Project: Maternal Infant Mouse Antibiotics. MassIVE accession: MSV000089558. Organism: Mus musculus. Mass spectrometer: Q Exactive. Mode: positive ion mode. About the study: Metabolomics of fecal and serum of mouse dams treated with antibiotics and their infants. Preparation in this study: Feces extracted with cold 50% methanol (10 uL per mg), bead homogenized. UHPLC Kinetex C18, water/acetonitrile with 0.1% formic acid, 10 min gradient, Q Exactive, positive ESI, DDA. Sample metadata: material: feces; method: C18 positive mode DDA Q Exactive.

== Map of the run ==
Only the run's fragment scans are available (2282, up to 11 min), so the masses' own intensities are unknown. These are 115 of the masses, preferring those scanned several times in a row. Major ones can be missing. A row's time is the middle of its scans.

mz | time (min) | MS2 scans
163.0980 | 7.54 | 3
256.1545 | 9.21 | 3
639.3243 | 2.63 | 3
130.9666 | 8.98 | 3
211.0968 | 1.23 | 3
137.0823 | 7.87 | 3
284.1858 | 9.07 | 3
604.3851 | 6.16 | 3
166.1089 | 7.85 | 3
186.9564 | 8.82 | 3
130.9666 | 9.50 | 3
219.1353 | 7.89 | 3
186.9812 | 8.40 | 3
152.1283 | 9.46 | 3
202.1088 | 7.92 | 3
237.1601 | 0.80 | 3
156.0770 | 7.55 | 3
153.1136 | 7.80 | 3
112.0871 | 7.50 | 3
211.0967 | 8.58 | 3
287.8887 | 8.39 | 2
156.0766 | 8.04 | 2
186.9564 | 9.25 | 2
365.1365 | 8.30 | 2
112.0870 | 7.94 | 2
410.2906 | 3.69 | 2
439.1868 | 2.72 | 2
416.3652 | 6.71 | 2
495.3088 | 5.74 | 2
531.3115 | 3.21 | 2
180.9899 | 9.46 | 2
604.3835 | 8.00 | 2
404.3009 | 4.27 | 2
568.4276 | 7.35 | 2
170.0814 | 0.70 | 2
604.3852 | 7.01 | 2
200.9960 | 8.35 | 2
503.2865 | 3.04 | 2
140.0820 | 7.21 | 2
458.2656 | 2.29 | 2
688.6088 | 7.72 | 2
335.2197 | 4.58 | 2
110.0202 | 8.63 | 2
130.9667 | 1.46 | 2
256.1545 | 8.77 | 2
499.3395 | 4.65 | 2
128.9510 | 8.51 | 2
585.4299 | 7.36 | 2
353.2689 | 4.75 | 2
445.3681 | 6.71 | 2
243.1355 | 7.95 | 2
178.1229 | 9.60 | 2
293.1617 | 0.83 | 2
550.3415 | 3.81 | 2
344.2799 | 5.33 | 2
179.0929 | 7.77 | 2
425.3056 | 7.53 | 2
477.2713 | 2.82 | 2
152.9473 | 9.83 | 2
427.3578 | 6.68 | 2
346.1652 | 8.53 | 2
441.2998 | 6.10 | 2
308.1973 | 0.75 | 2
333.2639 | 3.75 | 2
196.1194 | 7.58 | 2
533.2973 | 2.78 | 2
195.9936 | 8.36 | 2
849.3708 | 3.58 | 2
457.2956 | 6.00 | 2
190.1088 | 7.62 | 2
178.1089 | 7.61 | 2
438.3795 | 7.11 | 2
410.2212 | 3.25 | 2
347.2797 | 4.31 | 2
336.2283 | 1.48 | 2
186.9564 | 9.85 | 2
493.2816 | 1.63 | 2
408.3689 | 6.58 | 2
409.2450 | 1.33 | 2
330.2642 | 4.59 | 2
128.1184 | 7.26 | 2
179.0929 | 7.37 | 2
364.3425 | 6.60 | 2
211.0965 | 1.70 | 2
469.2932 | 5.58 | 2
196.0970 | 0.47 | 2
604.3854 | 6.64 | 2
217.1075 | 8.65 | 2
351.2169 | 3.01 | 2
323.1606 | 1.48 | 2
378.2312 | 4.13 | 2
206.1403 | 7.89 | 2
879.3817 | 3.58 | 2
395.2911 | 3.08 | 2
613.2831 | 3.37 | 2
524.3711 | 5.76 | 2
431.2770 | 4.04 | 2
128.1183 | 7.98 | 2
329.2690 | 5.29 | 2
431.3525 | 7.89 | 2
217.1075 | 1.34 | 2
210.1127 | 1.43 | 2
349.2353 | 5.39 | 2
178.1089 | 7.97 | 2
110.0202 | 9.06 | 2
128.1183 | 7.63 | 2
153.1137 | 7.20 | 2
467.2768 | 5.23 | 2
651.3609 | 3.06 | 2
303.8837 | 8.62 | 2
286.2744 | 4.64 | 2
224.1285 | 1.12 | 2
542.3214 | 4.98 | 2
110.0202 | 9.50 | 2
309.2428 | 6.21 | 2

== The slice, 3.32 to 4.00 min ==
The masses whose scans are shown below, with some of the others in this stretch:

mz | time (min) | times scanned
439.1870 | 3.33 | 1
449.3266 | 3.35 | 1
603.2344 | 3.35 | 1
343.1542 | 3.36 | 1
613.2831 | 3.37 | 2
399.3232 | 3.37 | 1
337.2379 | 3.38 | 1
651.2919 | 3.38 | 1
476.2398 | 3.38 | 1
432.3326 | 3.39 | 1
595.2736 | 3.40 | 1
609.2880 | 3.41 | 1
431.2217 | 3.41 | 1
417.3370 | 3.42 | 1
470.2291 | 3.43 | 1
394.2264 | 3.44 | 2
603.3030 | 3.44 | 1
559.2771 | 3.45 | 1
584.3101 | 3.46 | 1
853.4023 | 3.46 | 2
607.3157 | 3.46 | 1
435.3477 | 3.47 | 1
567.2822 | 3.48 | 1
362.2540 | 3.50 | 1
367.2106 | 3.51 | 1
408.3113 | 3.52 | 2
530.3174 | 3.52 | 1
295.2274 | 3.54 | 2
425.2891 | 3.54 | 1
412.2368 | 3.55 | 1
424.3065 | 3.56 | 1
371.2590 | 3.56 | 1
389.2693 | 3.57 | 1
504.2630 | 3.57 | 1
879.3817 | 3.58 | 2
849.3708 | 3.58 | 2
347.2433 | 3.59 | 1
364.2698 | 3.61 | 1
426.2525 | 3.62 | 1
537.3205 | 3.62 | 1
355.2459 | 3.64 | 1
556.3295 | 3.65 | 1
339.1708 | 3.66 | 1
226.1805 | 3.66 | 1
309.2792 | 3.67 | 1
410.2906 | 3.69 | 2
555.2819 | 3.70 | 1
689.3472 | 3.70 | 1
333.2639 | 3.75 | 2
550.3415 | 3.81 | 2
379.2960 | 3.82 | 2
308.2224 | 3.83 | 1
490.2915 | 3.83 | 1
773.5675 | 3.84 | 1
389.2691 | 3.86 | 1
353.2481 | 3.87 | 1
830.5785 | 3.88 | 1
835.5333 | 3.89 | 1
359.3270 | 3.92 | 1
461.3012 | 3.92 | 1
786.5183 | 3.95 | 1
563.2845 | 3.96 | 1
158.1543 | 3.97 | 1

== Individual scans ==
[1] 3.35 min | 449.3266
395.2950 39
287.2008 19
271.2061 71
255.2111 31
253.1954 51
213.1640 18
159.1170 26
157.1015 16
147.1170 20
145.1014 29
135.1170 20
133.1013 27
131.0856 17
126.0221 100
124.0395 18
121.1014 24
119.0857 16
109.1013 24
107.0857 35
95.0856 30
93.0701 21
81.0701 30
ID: Ion formula C27H45O5+; adduct and structure open. (p = 1.00).
Chance of each structure: CC(CCC(O)C(C)C1C(O)CC2C3C(O)CC4CC(O)CCC4(C)C3CCC21C)C(=O)O as [M+H-H2O]+, p=0.17; CC(CCC(O)C(C)C1CCC2C3C(O)CC4CC(O)CCC4(C)C3CC(O)C12C)C(=O)O as [M+H-H2O]+, p=0.09; CC1CCC(C(C)C2CCC3C4C(O)CC5CC(O)CCC5(C)C4CC(O)C23C)OC1=O as [M+H]+, p=0.03; CC(CCC(O)C(C)C(=O)O)C1C(O)CC2C3C(O)CC4CC(O)CCC4(C)C3CCC21C as [M+H-H2O]+, p=0.03; not listed, p=0.68
Assigned peaks: m/z 81.0701 C6H9+; m/z 93.0701 C7H9+; m/z 95.0856 C7H11+; m/z 107.0857 C8H11+; m/z 109.1013 C8H13+; m/z 119.0857 C9H11+; m/z 131.0856 C10H11+; m/z 133.1013 C10H13+; m/z 135.1170 C10H15+; m/z 145.1014 C11H13+; m/z 147.1170 C11H15+; m/z 157.1015 C12H13+; m/z 159.1170 C12H15+; m/z 213.1640 C16H21+; m/z 255.2111 C19H27+; m/z 271.2061 C19H27O+; m/z 287.2008 C19H27O2+; m/z 395.2950 C27H39O2+ loss of 3 H2O

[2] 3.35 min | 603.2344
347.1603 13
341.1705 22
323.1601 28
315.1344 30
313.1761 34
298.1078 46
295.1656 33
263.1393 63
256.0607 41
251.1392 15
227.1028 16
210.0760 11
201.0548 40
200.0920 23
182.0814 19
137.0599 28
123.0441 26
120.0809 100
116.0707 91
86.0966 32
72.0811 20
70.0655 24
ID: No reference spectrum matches. Ranked ion formulas (unconfirmed): C33H35N2O9+, score 0.32. Small ions: 137.0599 C8H9O2+, 123.0441 C7H7O2+, 120.0809 C8H10N+, 116.0707 C5H10NO2+, 86.0966 C5H12N+, 72.0811 C4H10N+, 70.0655 C4H8N+.

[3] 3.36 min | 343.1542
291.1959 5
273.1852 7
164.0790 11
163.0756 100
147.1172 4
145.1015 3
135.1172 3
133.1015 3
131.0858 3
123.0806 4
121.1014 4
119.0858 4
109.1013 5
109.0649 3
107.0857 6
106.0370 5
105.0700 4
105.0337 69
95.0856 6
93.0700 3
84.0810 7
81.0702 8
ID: [M+H]+ of C20H22O5; best candidate, uncertain: Di(propylene glycol) dibenzoate, CC(COCC(C)OC(=O)c1ccccc1)OC(=O)c1ccccc1. (p = 0.57). Likely class: Benzene and substituted derivatives.
Chance of each structure for C20H22O5 [M+H]+: Di(propylene glycol) dibenzoate, CC(COCC(C)OC(=O)c1ccccc1)OC(=O)c1ccccc1, p=0.57; 2-(2-benzoyloxypropoxy)propyl benzoate, CC(COC(=O)c1ccccc1)OCC(C)OC(=O)c1ccccc1, p=0.11; 3-(3-benzoyloxypropoxy)propyl benzoate, O=C(OCCCOCCCOC(=O)c1ccccc1)c1ccccc1, p=0.10; 2-(1-benzoyloxypropan-2-yloxy)propyl benzoate, CC(COC(=O)c1ccccc1)OC(C)COC(=O)c1ccccc1, p=0.09; not listed, p=0.13
Assigned peaks: m/z 81.0702 C6H9+; m/z 95.0856 C7H11+; m/z 105.0337 C7H5O+; m/z 107.0857 C8H11+; m/z 109.1013 C8H13+; m/z 119.0858 C9H11+; m/z 163.0756 C10H11O2+

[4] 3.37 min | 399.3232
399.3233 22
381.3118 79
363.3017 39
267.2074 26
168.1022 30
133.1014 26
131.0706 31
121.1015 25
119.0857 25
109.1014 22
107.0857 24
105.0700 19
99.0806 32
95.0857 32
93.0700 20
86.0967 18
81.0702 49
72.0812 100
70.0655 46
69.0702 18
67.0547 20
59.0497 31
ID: Ion C22H43N2O4+, likely [M+H]+ of C22H42N2O4; structure open. (p = 0.88).
Assigned peaks: m/z 59.0497 C3H7O+; m/z 67.0547 C5H7+; m/z 69.0702 C5H9+; m/z 70.0655 C4H8N+; m/z 72.0812 C4H10N+; m/z 81.0702 C6H9+; m/z 86.0967 C5H12N+; m/z 93.0700 C7H9+; m/z 95.0857 C7H11+; m/z 99.0806 C6H11O+; m/z 105.0700 C8H9+; m/z 107.0857 C8H11+; m/z 109.1014 C8H13+; m/z 119.0857 C9H11+; m/z 131.0706 C6H11O3+; m/z 133.1014 C10H13+; m/z 168.1022 C9H14NO2+; m/z 267.2074 C15H27N2O2+; m/z 363.3017 C22H39N2O2+ loss of 2 H2O; m/z 381.3118 C22H41N2O3+ loss of H2O; m/z 399.3233 precursor

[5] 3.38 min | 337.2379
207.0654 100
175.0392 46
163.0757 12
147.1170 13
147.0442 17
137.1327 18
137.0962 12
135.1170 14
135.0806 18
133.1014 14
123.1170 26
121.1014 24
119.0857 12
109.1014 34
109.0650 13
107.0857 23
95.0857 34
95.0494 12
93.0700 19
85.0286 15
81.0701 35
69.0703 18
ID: Ion C20H33O4+, likely [M+H]+ of C20H32O4; structure open. (p = 0.74).
Assigned peaks: m/z 69.0703 C5H9+; m/z 81.0701 C6H9+; m/z 85.0286 C4H5O2+; m/z 93.0700 C7H9+; m/z 95.0494 C6H7O+; m/z 95.0857 C7H11+; m/z 107.0857 C8H11+; m/z 109.0650 C7H9O+; m/z 109.1014 C8H13+; m/z 119.0857 C9H11+; m/z 123.1170 C9H15+; m/z 133.1014 C10H13+; m/z 135.0806 C9H11O+; m/z 135.1170 C10H15+; m/z 137.0962 C9H13O+; m/z 137.1327 C10H17+; m/z 147.0442 C9H7O2+; m/z 147.1170 C11H15+; m/z 163.0757 C10H11O2+

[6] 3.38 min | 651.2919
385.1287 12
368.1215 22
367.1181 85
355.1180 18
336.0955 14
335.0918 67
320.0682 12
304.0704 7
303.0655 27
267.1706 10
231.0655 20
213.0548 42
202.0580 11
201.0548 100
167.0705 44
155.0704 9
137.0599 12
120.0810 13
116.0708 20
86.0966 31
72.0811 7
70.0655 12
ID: Ion formula probably C35H43N2O10+. (p = 0.76).
Assigned peaks: m/z 70.0655 C4H8N+; m/z 72.0811 C4H10N+; m/z 86.0966 C5H12N+; m/z 116.0708 C5H10NO2+; m/z 120.0810 C8H10N+; m/z 137.0599 C8H9O2+; m/z 155.0704 C8H11O3+; m/z 167.0705 C9H11O3+; m/z 201.0548 C12H9O3+; m/z 213.0548 C13H9O3+; m/z 231.0655 C13H11O4+; m/z 267.1706 C14H23N2O3+; m/z 303.0655 C19H11O4+; m/z 320.0682 C19H12O5+•; m/z 335.0918 C20H15O5+; m/z 355.1180 C20H19O6+; m/z 367.1181 C21H19O6+; m/z 385.1287 C21H21O7+

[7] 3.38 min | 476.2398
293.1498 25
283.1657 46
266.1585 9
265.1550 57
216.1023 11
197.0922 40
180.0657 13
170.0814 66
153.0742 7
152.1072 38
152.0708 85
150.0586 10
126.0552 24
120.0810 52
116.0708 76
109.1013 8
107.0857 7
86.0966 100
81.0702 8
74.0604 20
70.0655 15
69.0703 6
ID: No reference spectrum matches. Ranked ion formulas (unconfirmed): C24H34N3O7+, score 0.52. The first would be C24H33N3O7 as [M+H]+. If C24H34N3O7+: assigned ions: 293.1498 C15H21N2O4+, 283.1657 C14H23N2O4+, 265.1550 C14H21N2O3+, 216.1023 C13H14NO2+, 197.0922 C9H13N2O3+, 180.0657 C9H10NO3+, 170.0814 C8H12NO3+, 152.1072 C9H14NO+, 152.0708 C8H10NO2+, 126.0552 C6H8NO2+, 120.0810 C8H10N+, 116.0708 C5H10NO2+, 109.1013 C8H13+, 107.0857 C8H11+, 86.0966 C5H12N+, 81.0702 C6H9+, 74.0604 C3H8NO+, 70.0655 C4H8N+, 69.0703 C5H9+.

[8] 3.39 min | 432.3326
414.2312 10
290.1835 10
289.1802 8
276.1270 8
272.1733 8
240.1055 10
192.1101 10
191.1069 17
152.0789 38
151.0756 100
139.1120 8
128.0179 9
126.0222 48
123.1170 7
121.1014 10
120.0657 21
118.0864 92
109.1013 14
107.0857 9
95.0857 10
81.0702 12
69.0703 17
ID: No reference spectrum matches. Formula: undetermined. Small ions: 151.0756 C9H11O2+, 139.1120 C9H15O+, 123.1170 C9H15+, 120.0657 C4H10NO3+, 118.0864 C5H12NO2+, 109.1013 C8H13+, 107.0857 C8H11+, 95.0857 C7H11+, 81.0702 C6H9+, 69.0703 C5H9+.

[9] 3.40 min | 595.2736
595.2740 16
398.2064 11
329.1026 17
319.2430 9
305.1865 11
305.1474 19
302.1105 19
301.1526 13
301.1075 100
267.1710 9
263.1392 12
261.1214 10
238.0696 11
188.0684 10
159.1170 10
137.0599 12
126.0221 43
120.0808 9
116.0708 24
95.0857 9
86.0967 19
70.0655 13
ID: Ion C29H40N4NaO8+, likely [M+Na]+ of C29H40N4O8; structure open. (p = 0.72).
Assigned peaks: m/z 70.0655 C4H8N+; m/z 86.0967 C5H12N+; m/z 95.0857 C7H11+; m/z 116.0708 C5H10NO2+; m/z 120.0808 C8H10N+; m/z 137.0599 C8H9O2+; m/z 159.1170 C12H15+; m/z 188.0684 C9H11NNaO2+; m/z 238.0696 C9H13NNaO5+; m/z 261.1214 C12H18N2NaO3+; m/z 263.1392 C14H19N2O3+; m/z 267.1710 C14H23N2O3+; m/z 301.1075 C17H17O5+; m/z 301.1526 C15H22N2NaO3+; m/z 305.1474 C14H22N2NaO4+; m/z 305.1865 C17H25N2O3+; m/z 319.2430 C24H31+; m/z 329.1026 C18H17O6+; m/z 398.2064 C20H29N3NaO4+; m/z 595.2740 precursor

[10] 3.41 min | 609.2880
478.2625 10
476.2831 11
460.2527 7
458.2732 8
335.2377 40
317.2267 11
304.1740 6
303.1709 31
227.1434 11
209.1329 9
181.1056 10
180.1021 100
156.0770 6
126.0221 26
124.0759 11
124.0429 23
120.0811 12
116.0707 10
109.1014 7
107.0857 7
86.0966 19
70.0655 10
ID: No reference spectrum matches. Formula: undetermined. Small ions: 156.0770 C6H10N3O2+, 124.0759 C7H10NO+, 120.0811 C8H10N+, 116.0707 C5H10NO2+, 109.1014 C8H13+, 107.0857 C8H11+, 86.0966 C5H12N+, 70.0655 C4H8N+.

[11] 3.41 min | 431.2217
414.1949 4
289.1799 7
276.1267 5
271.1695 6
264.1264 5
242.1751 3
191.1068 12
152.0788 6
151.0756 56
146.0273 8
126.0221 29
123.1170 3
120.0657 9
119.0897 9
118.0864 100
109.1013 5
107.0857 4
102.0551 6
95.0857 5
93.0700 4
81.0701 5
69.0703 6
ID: Ion C20H35N2O6S+, likely [M+NH4]+ of C20H31NO6S; structure open. (p = 0.89). Likely class: Benzopyrans.
Chance of each structure for C20H31NO6S [M+NH4]+: Cc1c(O)cc2c(c1C)OC(C)(CCCC(C)C(=O)NCCS(=O)(=O)O)CC2 (in silico), p=0.15; not listed, p=0.85
Assigned peaks: m/z 69.0703 C5H9+; m/z 81.0701 C6H9+; m/z 95.0857 C7H11+; m/z 102.0551 C4H8NO2+; m/z 109.1013 C8H13+; m/z 118.0864 C5H12NO2+; m/z 120.0657 C4H10NO3+; m/z 126.0221 C2H8NO3S+; m/z 146.0273 C5H8NO2S+; m/z 151.0756 C9H11O2+; m/z 191.1068 C12H15O2+; m/z 264.1264 C11H22NO4S+; m/z 271.1695 C18H23O2+; m/z 276.1267 C12H22NO4S+; m/z 289.1799 C18H25O3+; m/z 414.1949 C20H32NO6S+ loss of NH3

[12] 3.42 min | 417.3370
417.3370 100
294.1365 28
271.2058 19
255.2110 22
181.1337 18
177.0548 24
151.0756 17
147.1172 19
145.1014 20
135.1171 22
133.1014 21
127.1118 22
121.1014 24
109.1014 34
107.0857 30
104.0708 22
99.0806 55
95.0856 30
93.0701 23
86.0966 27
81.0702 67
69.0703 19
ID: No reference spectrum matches. Formula: undetermined. Small ions: 151.0756 C9H11O2+, 147.1172 C11H15+, 145.1014 C11H13+, 135.1171 C10H15+, 133.1014 C10H13+, 127.1118 C8H15O+, 109.1014 C8H13+, 107.0857 C8H11+, 104.0708 C4H10NO2+, 99.0806 C6H11O+, 95.0856 C7H11+, 93.0701 C7H9+, 86.0966 C5H12N+, 81.0702 C6H9+, 69.0703 C5H9+.

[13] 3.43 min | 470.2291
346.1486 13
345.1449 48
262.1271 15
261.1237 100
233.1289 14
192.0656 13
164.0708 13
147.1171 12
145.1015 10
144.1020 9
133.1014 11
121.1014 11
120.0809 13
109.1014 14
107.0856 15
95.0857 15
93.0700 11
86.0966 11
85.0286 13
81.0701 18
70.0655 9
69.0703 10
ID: Ion formula probably C25H32N3O6+. (p = 0.59).
Assigned peaks: m/z 69.0703 C5H9+; m/z 70.0655 C4H8N+; m/z 81.0701 C6H9+; m/z 85.0286 C4H5O2+; m/z 86.0966 C5H12N+; m/z 93.0700 C7H9+; m/z 95.0857 C7H11+; m/z 107.0856 C8H11+; m/z 109.1014 C8H13+; m/z 120.0809 C8H10N+; m/z 133.1014 C10H13+; m/z 144.1020 C7H14NO2+; m/z 145.1015 C11H13+; m/z 147.1171 C11H15+; m/z 164.0708 C9H10NO2+; m/z 192.0656 C10H10NO3+; m/z 233.1289 C13H17N2O2+; m/z 261.1237 C14H17N2O3+; m/z 345.1449 C18H21N2O5+

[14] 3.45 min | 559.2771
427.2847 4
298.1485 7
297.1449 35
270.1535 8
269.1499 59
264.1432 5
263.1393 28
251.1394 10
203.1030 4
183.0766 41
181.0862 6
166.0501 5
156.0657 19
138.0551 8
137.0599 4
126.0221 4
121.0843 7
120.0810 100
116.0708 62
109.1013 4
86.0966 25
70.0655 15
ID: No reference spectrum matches. Ranked ion formulas (unconfirmed): C28H39N4O8+, score 0.26. Small ions: 156.0657 C7H10NO3+, 138.0551 C7H8NO2+, 120.0810 C8H10N+, 116.0708 C5H10NO2+, 86.0966 C5H12N+, 70.0655 C4H8N+.

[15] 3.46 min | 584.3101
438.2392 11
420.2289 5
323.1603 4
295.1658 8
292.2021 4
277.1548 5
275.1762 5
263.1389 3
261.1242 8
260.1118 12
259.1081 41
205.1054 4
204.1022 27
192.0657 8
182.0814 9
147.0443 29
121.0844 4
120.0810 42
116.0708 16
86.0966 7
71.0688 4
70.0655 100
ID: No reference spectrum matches. Formula: undetermined. Small ions: 120.0810 C8H10N+, 116.0708 C5H10NO2+, 86.0966 C5H12N+, 70.0655 C4H8N+.

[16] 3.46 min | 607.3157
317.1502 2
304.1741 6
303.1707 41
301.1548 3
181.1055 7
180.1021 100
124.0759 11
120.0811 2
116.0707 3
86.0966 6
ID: Ion formula probably C33H43N4O7+. (p = 0.89).
Assigned peaks: m/z 86.0966 C5H12N+; m/z 124.0759 C7H10NO+; m/z 180.1021 C10H14NO2+; m/z 303.1707 C17H23N2O3+

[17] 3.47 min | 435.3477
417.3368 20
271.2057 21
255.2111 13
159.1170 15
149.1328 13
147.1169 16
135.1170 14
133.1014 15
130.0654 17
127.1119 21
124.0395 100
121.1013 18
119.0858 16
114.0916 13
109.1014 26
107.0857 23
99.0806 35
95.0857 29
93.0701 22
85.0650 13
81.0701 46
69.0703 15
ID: Ion C27H47O4+, likely [M+H]+ of C27H46O4; structure open. (p = 0.73).
Assigned peaks: m/z 69.0703 C5H9+; m/z 81.0701 C6H9+; m/z 85.0650 C5H9O+; m/z 93.0701 C7H9+; m/z 95.0857 C7H11+; m/z 99.0806 C6H11O+; m/z 107.0857 C8H11+; m/z 109.1014 C8H13+; m/z 119.0858 C9H11+; m/z 127.1119 C8H15O+; m/z 133.1014 C10H13+; m/z 135.1170 C10H15+; m/z 147.1169 C11H15+; m/z 149.1328 C11H17+; m/z 159.1170 C12H15+; m/z 417.3368 C27H45O3+ loss of H2O

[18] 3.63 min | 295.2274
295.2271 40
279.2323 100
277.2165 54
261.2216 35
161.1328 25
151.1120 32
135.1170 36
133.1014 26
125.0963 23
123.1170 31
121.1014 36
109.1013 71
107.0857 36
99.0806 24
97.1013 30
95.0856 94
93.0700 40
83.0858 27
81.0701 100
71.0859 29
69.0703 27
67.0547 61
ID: Ion formula C18H31O3+; adduct and structure open. (p = 1.00).
Assigned peaks: m/z 67.0547 C5H7+; m/z 69.0703 C5H9+; m/z 71.0859 C5H11+; m/z 81.0701 C6H9+; m/z 83.0858 C6H11+; m/z 93.0700 C7H9+; m/z 95.0856 C7H11+; m/z 97.1013 C7H13+; m/z 99.0806 C6H11O+; m/z 107.0857 C8H11+; m/z 109.1013 C8H13+; m/z 123.1170 C9H15+; m/z 125.0963 C8H13O+; m/z 133.1014 C10H13+; m/z 135.1170 C10H15+; m/z 151.1120 C10H15O+; m/z 161.1328 C12H17+; m/z 277.2165 C18H29O2+ loss of H2O; m/z 295.2271 precursor

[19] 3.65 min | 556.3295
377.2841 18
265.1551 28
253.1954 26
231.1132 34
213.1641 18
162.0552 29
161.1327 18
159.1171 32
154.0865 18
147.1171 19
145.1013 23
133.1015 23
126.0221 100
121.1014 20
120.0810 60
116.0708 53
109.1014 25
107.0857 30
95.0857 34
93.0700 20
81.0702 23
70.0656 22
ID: Ion C29H50NO7S+, likely [M+H]+ of C29H49NO7S; structure open. This scan alone may not settle the call. (p = 0.76).
Assigned peaks: m/z 70.0656 C4H8N+; m/z 81.0702 C6H9+; m/z 93.0700 C7H9+; m/z 95.0857 C7H11+; m/z 107.0857 C8H11+; m/z 109.1014 C8H13+; m/z 116.0708 C5H10NO2+; m/z 120.0810 C8H10N+; m/z 126.0221 C2H8NO3S+; m/z 133.1015 C10H13+; m/z 145.1013 C11H13+; m/z 147.1171 C11H15+; m/z 154.0865 C8H12NO2+; m/z 159.1171 C12H15+; m/z 161.1327 C12H17+; m/z 162.0552 C9H8NO2+; m/z 213.1641 C16H21+; m/z 253.1954 C19H25+; m/z 377.2841 C27H37O+

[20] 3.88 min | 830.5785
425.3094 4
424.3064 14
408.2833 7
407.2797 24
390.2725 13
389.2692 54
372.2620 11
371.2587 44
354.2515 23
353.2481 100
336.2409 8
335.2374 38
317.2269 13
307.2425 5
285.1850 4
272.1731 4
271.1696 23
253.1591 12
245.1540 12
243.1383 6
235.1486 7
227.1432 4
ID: Likely 3-Dehydrocholic acid, CC(CCC(=O)O)C1CCC2C3C(O)CC4CC(=O)CCC4(C)C3CC(O)C12C or a close isomer (C24H38O5, [2M+NH4]+). This ion alone may not settle the call. (p = 0.81).
Assigned peaks: m/z 227.1432 C16H19O+; m/z 235.1486 C18H19+; m/z 243.1383 C16H19O2+; m/z 245.1540 C16H21O2+; m/z 253.1591 C18H21O+; m/z 271.1696 C18H23O2+; m/z 307.2425 C23H31+; m/z 317.2269 C24H29+; m/z 335.2374 C24H31O+; m/z 353.2481 C24H33O2+; m/z 371.2587 C24H35O3+; m/z 389.2692 C24H37O4+; m/z 407.2797 C24H39O5+; m/z 424.3064 C24H42NO5+

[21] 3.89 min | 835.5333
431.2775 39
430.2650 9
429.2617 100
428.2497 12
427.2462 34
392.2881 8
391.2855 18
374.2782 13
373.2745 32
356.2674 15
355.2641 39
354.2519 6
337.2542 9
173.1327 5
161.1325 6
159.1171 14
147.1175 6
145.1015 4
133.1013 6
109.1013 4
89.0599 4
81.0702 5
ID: Comes out with scan 20, and the two masses fit one molecule, C24H38O5, as [2M+NH4]+ there and [2M+Na]+ here. That would make the ion C48H76NaO10+.
Assigned peaks: m/z 81.0702 C6H9+; m/z 109.1013 C8H13+; m/z 133.1013 C10H13+; m/z 145.1015 C11H13+; m/z 147.1175 C11H15+; m/z 159.1171 C12H15+; m/z 161.1325 C12H17+; m/z 173.1327 C13H17+; m/z 355.2641 C24H35O2+; m/z 373.2745 C24H37O3+; m/z 391.2855 C24H39O4+; m/z 427.2462 C24H36NaO5+; m/z 429.2617 C24H38NaO5+; m/z 431.2775 C24H40NaO5+

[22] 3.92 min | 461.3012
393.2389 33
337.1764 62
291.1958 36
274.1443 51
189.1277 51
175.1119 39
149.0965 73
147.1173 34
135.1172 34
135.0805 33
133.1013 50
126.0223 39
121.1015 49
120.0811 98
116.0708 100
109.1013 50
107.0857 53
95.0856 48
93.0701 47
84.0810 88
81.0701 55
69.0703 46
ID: Ion formula probably C26H41N2O5+. (p = 0.55).
Assigned peaks: m/z 69.0703 C5H9+; m/z 81.0701 C6H9+; m/z 84.0810 C5H10N+; m/z 93.0701 C7H9+; m/z 95.0856 C7H11+; m/z 107.0857 C8H11+; m/z 109.1013 C8H13+; m/z 116.0708 C5H10NO2+; m/z 120.0811 C8H10N+; m/z 133.1013 C10H13+; m/z 135.0805 C9H11O+; m/z 135.1172 C10H15+; m/z 147.1173 C11H15+; m/z 149.0965 C10H13O+; m/z 175.1119 C12H15O+; m/z 189.1277 C13H17O+; m/z 274.1443 C16H20NO3+; m/z 291.1958 C18H27O3+; m/z 337.1764 C17H25N2O5+; m/z 393.2389 C21H33N2O5+ loss of C5H8

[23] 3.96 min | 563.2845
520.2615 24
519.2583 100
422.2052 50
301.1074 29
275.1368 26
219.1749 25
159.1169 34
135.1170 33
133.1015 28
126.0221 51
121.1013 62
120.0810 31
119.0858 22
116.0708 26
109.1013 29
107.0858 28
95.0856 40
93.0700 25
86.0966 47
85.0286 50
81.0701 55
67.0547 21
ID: Ion formula probably C29H40N4NaO6+. This ion alone may not settle the call. (p = 0.73).
Assigned peaks: m/z 67.0547 C5H7+; m/z 81.0701 C6H9+; m/z 85.0286 C4H5O2+; m/z 86.0966 C5H12N+; m/z 93.0700 C7H9+; m/z 95.0856 C7H11+; m/z 107.0858 C8H11+; m/z 109.1013 C8H13+; m/z 116.0708 C5H10NO2+; m/z 119.0858 C9H11+; m/z 120.0810 C8H10N+; m/z 133.1015 C10H13+; m/z 135.1170 C10H15+; m/z 159.1169 C12H15+; m/z 219.1749 C15H23O+; m/z 275.1368 C13H20N2NaO3+; m/z 422.2052 C22H29N3NaO4+; m/z 519.2583 C27H36N4NaO5+ loss of C2H4O

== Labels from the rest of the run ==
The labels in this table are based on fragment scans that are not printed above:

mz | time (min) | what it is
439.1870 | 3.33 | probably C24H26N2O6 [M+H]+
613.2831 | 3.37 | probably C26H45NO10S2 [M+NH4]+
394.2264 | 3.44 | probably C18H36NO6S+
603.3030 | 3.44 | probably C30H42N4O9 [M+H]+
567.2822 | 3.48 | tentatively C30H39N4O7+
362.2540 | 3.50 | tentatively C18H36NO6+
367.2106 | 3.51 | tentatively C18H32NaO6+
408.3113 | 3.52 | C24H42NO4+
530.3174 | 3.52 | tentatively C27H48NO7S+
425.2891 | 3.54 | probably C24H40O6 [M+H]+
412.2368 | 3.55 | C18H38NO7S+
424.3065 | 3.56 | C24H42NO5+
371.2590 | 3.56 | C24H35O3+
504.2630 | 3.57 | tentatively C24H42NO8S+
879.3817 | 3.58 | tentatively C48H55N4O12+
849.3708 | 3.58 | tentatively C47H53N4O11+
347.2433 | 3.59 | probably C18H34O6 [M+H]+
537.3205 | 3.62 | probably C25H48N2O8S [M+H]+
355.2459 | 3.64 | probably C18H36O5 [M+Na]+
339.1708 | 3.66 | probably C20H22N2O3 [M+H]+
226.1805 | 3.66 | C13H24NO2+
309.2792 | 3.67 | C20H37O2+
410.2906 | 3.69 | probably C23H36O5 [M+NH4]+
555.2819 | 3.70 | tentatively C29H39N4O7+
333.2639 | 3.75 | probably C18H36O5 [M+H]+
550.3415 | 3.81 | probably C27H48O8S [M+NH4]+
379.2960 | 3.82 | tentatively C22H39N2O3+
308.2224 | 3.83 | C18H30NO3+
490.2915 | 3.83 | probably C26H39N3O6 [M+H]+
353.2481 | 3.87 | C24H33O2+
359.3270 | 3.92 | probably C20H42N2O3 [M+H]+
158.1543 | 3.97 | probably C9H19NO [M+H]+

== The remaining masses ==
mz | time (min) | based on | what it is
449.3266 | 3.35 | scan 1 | C27H45O5+
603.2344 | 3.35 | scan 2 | not assigned
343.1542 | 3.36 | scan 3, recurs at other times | tentatively Di(propylene glycol) dibenzoate, C20H22O5 [M+H]+, usually a lab contaminant (perhaps background, or a peak's tail)
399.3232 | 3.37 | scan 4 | probably C22H42N2O4 [M+H]+
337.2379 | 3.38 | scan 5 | probably C20H32O4 [M+H]+
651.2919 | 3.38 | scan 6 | tentatively C35H43N2O10+
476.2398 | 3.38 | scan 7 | not assigned
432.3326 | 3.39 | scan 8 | not assigned
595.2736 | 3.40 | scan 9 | probably C29H40N4O8 [M+Na]+
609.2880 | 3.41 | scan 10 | not assigned
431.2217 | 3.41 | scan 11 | probably C20H31NO6S [M+NH4]+
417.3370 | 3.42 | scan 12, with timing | probably [M+H-H2O]+ of the molecule that gives 435.3477 (C27H46O4)
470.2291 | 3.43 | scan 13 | tentatively C25H32N3O6+
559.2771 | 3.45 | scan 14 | not assigned
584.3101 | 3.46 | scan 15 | not assigned
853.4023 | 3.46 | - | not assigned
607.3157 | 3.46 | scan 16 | tentatively C33H43N4O7+
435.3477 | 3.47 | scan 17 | probably C27H46O4 [M+H]+
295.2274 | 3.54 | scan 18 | C18H31O3+
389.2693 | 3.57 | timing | probably [M+H-2H2O]+ of the molecule that gives 425.2891 (C24H40O6)
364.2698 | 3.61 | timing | probably [M+NH4]+ of the molecule that gives 347.2433 (C18H34O6)
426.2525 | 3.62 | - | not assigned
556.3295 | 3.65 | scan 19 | probably C29H49NO7S [M+H]+
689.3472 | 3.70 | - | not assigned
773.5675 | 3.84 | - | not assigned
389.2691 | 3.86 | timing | probably [M+H-H2O]+ of the molecule that gives 830.5785 (likely 3-Dehydrocholic acid or an isomer)
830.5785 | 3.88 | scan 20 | likely 3-Dehydrocholic acid or an isomer, C24H38O5 [2M+NH4]+
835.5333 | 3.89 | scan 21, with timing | probably [2M+Na]+ of the molecule that gives 830.5785 (likely 3-Dehydrocholic acid or an isomer)
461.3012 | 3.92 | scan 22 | tentatively C26H41N2O5+
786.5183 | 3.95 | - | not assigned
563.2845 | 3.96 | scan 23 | tentatively C29H40N4NaO6+

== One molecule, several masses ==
- At 3.47 min, 2 masses probably come from one molecule, C27H46O4: 435.3477 [M+H]+ and 417.3370 [M+H-H2O]+.
- At 3.54 min, 2 masses probably come from one molecule, C24H40O6: 425.2891 [M+H]+ and 389.2693 [M+H-2H2O]+.
- At 3.59 min, 2 masses probably come from one molecule, C18H34O6: 347.2433 [M+H]+ and 364.2698 [M+NH4]+.
- At 3.88 min, 3 masses probably come from one molecule, likely 3-Dehydrocholic acid or an isomer (C24H38O5): 830.5785 [2M+NH4]+, 389.2691 [M+H-H2O]+ and 835.5333 [2M+Na]+.